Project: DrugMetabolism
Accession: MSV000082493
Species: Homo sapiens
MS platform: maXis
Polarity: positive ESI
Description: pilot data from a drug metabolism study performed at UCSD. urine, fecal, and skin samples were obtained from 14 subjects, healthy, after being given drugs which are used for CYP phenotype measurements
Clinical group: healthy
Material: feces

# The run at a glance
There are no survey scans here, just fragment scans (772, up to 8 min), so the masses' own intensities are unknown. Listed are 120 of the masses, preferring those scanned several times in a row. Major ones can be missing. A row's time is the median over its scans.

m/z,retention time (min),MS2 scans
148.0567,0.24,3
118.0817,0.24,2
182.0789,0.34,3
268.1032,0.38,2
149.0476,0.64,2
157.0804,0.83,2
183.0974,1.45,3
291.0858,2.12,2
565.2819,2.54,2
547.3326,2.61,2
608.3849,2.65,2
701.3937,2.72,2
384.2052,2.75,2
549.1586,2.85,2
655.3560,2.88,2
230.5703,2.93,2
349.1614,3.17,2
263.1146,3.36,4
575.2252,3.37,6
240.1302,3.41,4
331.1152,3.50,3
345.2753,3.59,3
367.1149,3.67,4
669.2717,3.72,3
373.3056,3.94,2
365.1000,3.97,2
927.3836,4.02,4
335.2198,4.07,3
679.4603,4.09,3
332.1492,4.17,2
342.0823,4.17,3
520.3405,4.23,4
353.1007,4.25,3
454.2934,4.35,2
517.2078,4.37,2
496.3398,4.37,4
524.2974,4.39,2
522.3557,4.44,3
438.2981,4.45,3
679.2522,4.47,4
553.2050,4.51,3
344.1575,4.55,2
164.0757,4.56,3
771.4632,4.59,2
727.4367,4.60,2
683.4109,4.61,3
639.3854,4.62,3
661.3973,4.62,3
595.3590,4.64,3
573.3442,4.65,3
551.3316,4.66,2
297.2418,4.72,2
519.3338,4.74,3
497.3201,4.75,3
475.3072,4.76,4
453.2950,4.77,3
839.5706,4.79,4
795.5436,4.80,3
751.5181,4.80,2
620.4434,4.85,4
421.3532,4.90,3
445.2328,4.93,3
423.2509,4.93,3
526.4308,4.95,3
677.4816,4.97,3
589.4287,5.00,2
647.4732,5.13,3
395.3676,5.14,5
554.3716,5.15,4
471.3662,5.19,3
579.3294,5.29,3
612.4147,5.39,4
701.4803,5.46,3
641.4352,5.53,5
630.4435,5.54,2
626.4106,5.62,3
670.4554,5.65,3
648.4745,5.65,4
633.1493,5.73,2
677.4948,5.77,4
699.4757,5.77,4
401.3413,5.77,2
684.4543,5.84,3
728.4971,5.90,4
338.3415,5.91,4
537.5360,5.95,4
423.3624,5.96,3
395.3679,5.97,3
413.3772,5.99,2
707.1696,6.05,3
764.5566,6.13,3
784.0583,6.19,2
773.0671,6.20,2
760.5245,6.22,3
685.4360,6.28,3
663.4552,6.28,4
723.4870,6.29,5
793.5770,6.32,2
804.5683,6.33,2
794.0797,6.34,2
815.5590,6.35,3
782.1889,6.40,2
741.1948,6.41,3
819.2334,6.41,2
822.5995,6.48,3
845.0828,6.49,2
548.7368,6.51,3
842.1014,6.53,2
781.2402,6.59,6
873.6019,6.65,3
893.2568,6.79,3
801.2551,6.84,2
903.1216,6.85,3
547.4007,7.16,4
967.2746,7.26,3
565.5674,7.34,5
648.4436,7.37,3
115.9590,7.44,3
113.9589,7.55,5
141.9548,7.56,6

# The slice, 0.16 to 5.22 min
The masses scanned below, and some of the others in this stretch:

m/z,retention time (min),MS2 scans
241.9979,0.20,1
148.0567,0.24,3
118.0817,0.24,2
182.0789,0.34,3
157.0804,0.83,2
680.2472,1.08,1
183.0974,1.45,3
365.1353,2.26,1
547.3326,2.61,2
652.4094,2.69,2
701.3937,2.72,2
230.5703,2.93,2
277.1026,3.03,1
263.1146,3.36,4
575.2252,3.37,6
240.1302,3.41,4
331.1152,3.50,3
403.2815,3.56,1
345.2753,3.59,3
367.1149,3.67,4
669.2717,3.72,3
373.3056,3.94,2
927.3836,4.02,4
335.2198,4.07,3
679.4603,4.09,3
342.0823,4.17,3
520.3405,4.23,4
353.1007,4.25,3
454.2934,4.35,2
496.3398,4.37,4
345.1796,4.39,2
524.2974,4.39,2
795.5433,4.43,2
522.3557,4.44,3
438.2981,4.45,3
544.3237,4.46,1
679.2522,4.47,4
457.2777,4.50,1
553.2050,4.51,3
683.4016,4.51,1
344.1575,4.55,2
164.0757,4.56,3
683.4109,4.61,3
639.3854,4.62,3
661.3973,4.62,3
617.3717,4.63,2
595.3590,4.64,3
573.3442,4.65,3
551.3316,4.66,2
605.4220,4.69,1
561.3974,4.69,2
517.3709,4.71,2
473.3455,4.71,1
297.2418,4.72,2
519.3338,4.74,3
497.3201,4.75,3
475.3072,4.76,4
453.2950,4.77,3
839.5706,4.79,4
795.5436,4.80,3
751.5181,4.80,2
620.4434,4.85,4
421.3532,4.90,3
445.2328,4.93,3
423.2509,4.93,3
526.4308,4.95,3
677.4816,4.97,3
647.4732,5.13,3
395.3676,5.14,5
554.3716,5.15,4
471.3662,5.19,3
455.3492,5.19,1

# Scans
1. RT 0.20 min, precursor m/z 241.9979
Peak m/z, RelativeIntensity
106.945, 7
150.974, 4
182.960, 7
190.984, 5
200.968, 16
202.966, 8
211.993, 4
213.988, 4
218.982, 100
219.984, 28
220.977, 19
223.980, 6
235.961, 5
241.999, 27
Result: Reads as inorganic or metal-containing ion.

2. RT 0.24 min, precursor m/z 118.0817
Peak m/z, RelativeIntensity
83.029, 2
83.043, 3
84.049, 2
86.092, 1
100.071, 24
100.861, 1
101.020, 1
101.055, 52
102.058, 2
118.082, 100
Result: Neutral losses: NH3 to 101.055, H2O to 100.071.

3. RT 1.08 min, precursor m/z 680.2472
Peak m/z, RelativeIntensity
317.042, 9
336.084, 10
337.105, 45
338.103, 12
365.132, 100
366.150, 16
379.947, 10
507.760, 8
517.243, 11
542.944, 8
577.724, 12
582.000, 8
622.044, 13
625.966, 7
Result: Tentative formulas, best first: C39H38NO10+, score 0.19.

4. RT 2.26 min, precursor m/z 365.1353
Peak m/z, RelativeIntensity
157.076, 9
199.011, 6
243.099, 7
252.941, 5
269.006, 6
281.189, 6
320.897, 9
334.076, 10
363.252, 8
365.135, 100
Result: Tentative composition C20H22NaO5+. Another ion of the same compound would help confirm this.

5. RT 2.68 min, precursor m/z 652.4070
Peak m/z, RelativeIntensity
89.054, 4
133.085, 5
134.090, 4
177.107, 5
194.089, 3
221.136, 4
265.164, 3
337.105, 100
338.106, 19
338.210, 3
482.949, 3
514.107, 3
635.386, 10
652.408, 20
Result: Tentative composition C28H62NO15+.

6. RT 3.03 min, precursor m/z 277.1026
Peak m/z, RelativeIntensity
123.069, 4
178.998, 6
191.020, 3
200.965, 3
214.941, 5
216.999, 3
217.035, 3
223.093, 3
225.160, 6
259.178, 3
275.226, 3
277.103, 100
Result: The ion is C13H18NaO5+. Another ion of the same compound would help confirm this.

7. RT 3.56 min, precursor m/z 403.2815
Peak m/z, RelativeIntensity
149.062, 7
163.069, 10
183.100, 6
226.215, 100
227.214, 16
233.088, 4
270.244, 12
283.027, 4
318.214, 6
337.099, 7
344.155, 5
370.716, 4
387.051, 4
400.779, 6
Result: Tentatively CCCCCCCCCCCC(=O)NCCN(CCOCC(=O)O)CC(=O)O or a related isomer (C20H38N2O6, [M+H]+).
Annotated peaks: 270.244: C16H32NO2+ | 226.215: C14H28NO+ | 183.100: C10H15O3+

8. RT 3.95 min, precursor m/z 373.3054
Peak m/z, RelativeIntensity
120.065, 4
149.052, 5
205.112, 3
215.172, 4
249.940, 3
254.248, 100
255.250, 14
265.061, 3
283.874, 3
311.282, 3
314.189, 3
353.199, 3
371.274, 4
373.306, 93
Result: Likely CCCCCCCCCCCCCC(=O)NCCN(CCO)CC(=O)O or a close isomer (C20H40N2O4, [M+H]+). This scan alone may not settle the call.
Annotated peaks: 373.306: C20H41N2O4+ precursor | 254.248: C16H32NO+

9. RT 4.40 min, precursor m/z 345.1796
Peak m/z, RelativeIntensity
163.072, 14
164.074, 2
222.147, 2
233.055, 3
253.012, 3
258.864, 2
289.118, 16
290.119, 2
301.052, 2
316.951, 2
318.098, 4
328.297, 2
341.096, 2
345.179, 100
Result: C19H25N2O4+; most likely C19H24N2O4 as [M+H]+. No structure assigned. This scan alone may not settle the call.
Annotated peaks: 345.179: C19H25N2O4+ precursor | 289.118: C15H17N2O4+ (C4H8 lost) | 233.055: C11H9N2O4+ | 222.147: C13H20NO2+ | 163.072: C5H11N2O4+

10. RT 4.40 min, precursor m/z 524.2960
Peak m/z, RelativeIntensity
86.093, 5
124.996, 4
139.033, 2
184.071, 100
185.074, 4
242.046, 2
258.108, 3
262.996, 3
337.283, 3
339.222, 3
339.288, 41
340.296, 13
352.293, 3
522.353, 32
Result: C24H47NO9P+; most likely C24H46NO9P as [M+H]+. No structure assigned.
Annotated peaks: 339.288: C21H39O3+ | 184.071: C5H15NO4P+

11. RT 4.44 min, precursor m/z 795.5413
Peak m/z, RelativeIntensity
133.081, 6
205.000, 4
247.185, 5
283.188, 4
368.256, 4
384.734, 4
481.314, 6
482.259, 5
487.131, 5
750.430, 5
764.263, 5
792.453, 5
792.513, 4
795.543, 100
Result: Tentative composition C39H80NaO14+. Another ion of the same compound would help confirm this.

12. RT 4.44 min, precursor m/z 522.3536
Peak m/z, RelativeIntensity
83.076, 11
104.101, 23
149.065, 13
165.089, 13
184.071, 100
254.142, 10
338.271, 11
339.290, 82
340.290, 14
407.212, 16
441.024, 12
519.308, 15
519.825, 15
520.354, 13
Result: The ion is C26H53NO7P+. This scan alone may not settle the call.
Annotated peaks: 184.071: C5H15NO4P+ | 165.089: C10H13O2+

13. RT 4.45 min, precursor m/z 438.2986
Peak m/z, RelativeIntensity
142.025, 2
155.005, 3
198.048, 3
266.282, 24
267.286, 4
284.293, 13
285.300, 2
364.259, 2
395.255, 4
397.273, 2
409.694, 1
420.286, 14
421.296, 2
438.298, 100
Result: Probably LPE O-16:1, C21H44NO6P, as [M+H]+.
Annotated peaks: 438.298: C21H45NO6P+ precursor | 420.286: C21H43NO5P+ (H2O lost) | 397.273: C19H42O6P+ (C2H3N lost) | 395.255: C19H40O6P+ (C2H5N lost) | 364.259: C18H39NO4P+ (C3H6O2 lost) | 284.293: C18H38NO+ | 266.282: C18H36N+ | 142.025: C2H9NO4P+

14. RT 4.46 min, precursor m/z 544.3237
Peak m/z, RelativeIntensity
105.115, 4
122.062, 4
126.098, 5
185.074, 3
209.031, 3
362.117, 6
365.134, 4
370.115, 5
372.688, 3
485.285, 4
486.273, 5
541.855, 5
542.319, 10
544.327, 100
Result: Small ions: 105.115 C3H13N4+.

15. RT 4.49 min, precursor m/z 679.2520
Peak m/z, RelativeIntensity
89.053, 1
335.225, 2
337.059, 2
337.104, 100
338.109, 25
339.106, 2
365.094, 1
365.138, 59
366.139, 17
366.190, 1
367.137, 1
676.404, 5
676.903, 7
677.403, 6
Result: Tentative composition C38H40NaO10+. Another ion of the same compound would help confirm this.

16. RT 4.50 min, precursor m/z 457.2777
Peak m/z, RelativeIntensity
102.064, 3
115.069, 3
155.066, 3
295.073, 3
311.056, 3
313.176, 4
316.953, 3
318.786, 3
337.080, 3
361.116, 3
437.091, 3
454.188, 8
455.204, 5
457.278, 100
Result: Tentative composition C22H42NaO8+. Another ion of the same compound would help confirm this.

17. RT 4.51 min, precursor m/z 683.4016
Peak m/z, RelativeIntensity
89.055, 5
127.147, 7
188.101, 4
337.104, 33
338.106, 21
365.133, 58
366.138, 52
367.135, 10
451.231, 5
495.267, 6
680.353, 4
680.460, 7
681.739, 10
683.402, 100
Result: Small ions: 127.147 C9H19+.

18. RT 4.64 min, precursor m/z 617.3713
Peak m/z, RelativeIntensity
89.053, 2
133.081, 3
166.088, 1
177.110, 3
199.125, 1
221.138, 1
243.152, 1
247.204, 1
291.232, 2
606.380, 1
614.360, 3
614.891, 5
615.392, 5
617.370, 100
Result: Tentative composition C28H57O14+. This scan alone may not settle the call.

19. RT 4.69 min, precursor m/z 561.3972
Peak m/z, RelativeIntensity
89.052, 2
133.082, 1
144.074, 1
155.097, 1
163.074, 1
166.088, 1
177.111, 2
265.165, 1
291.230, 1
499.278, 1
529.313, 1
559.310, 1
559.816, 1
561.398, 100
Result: Tentative composition C28H58NaO9+. This scan alone may not settle the call.

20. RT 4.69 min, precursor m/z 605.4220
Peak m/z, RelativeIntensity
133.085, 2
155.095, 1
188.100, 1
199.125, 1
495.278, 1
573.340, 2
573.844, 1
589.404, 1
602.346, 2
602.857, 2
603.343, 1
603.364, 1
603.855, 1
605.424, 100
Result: Tentative composition C30H62NaO10+.

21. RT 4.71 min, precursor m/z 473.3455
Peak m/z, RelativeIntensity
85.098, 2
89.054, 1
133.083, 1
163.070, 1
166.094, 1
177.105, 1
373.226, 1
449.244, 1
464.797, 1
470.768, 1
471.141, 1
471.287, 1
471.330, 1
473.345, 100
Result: Tentative composition C26H49O7+. This scan alone may not settle the call.

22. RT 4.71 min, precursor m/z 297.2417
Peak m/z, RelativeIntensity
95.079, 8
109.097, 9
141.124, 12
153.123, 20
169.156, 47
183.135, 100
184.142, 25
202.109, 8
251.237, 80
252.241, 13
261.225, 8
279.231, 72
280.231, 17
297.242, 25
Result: The ion is C18H33O3+. This scan alone may not settle the call.
Annotated peaks: 297.242: C18H33O3+ precursor | 279.231: C18H31O2+ (H2O lost) | 251.237: C17H31O+ (CH2O2 lost) | 169.156: C11H21O+

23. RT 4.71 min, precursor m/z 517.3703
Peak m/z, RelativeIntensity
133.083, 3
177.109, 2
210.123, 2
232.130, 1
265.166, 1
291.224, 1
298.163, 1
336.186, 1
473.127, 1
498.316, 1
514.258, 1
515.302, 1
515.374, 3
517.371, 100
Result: Tentative composition C26H54NaO8+. This scan alone may not settle the call.

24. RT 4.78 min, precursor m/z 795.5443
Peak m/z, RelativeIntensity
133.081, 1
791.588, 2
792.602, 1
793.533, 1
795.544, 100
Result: Tentative composition C39H80NaO14+. Another ion of the same compound would help confirm this.

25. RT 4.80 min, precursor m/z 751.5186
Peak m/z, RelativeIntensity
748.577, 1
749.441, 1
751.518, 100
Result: The ion is C37H76NaO13+. Another ion of the same compound would help confirm this.

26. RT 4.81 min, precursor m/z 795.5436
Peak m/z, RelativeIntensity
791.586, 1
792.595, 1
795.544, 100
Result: Tentative composition C39H80NaO14+. Another ion of the same compound would help confirm this.

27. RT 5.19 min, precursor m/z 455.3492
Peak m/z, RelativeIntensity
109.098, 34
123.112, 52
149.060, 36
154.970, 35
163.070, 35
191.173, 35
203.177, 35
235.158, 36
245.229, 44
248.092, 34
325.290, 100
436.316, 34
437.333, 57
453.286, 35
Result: Tentative composition C30H47O3+. Some main peaks are unassigned, so the spectrum may be mixed.

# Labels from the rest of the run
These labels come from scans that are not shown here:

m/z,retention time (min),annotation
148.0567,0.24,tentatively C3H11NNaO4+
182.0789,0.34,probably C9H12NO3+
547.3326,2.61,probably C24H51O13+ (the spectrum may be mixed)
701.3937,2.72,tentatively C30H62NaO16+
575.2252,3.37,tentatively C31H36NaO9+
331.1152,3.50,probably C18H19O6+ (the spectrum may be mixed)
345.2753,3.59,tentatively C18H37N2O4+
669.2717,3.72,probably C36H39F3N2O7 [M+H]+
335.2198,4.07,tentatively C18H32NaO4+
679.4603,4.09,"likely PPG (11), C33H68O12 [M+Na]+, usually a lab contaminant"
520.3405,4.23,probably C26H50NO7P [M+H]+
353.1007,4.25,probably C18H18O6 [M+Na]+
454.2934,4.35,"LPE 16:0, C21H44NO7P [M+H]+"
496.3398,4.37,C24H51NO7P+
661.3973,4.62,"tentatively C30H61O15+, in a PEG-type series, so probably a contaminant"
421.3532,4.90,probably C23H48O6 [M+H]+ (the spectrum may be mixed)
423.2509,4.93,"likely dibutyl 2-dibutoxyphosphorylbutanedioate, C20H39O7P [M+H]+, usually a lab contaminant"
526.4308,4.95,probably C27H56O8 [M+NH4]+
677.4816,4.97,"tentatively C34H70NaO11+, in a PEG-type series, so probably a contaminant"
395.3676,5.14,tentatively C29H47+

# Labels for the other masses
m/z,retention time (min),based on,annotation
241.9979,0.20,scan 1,probably an inorganic or metal-containing ion
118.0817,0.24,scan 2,unlabelled
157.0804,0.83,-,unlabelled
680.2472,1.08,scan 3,unlabelled
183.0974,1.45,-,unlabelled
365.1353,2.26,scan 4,tentatively C20H22NaO5+
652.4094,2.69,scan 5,"tentatively C28H62NO15+, in a PEG-type series, so probably a contaminant"
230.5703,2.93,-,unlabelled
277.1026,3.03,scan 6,probably C13H18NaO5+
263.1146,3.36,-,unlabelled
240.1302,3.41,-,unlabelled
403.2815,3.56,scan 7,"tentatively CCCCCCCCCCCC(=O)NCCN(CCOCC(=O)O)CC(=O)O or an isomer, C20H38N2O6 [M+H]+, usually a lab contaminant"
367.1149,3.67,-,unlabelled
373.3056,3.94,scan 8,"likely CCCCCCCCCCCCCC(=O)NCCN(CCO)CC(=O)O or an isomer, C20H40N2O4 [M+H]+, usually a lab contaminant"
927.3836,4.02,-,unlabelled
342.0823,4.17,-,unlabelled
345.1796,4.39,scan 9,probably C19H24N2O4 [M+H]+
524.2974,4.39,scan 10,probably C24H46NO9P [M+H]+
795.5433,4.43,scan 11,tentatively C39H80NaO14+
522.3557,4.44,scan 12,probably C26H53NO7P+
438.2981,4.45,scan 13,"likely LPE O-16:1, C21H44NO6P [M+H]+"
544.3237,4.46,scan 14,unlabelled
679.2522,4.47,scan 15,tentatively C38H40NaO10+
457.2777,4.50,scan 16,tentatively C22H42NaO8+
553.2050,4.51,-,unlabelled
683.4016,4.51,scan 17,unlabelled
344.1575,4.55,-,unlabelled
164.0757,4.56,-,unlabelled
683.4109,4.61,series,"probably a PEG-type polymer or detergent, in a series with steps of C2H4O"
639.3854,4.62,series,"probably a PEG-type polymer or detergent, in a series with steps of C2H4O"
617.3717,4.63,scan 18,"tentatively C28H57O14+, in a PEG-type series, so probably a contaminant"
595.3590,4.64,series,"probably a PEG-type polymer or detergent, in a series with steps of C2H4O"
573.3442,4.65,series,"probably a PEG-type polymer or detergent, in a series with steps of C2H4O"
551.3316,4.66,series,"probably a PEG-type polymer or detergent, in a series with steps of C2H4O"
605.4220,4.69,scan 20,"tentatively C30H62NaO10+, in a PEG-type series, so probably a contaminant"
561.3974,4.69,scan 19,"tentatively C28H58NaO9+, in a PEG-type series, so probably a contaminant"
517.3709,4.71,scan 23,"tentatively C26H54NaO8+, in a PEG-type series, so probably a contaminant"
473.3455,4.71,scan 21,"tentatively C26H49O7+, in a PEG-type series, so probably a contaminant"
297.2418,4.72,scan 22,probably C18H33O3+
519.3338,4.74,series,"probably a PEG-type polymer or detergent, in a series with steps of C2H4O"
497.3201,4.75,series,"probably a PEG-type polymer or detergent, in a series with steps of C2H4O"
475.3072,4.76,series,"probably a PEG-type polymer or detergent, in a series with steps of C2H4O"
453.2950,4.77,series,"probably a PEG-type polymer or detergent, in a series with steps of C2H4O"
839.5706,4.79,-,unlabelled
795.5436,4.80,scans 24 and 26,tentatively C39H80NaO14+
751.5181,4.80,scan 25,probably C37H76NaO13+
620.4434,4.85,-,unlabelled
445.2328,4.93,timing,"probably [M+Na]+ of the molecule that gives 423.2509 (likely dibutyl 2-dibutoxyphosphorylbutanedioate), usually a lab contaminant"
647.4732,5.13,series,"probably a PEG-type polymer or detergent, in a series with steps of C2H4O"
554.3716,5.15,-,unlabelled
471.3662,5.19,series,"probably a PEG-type polymer or detergent, in a series with steps of C2H4O"
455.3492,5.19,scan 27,tentatively C30H47O3+ (the spectrum may be mixed)

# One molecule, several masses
- At 4.93 min, 2 masses probably come from one molecule, likely dibutyl 2-dibutoxyphosphorylbutanedioate (C20H39O7P), usually a lab contaminant: 423.2509 [M+H]+ and 445.2328 [M+Na]+.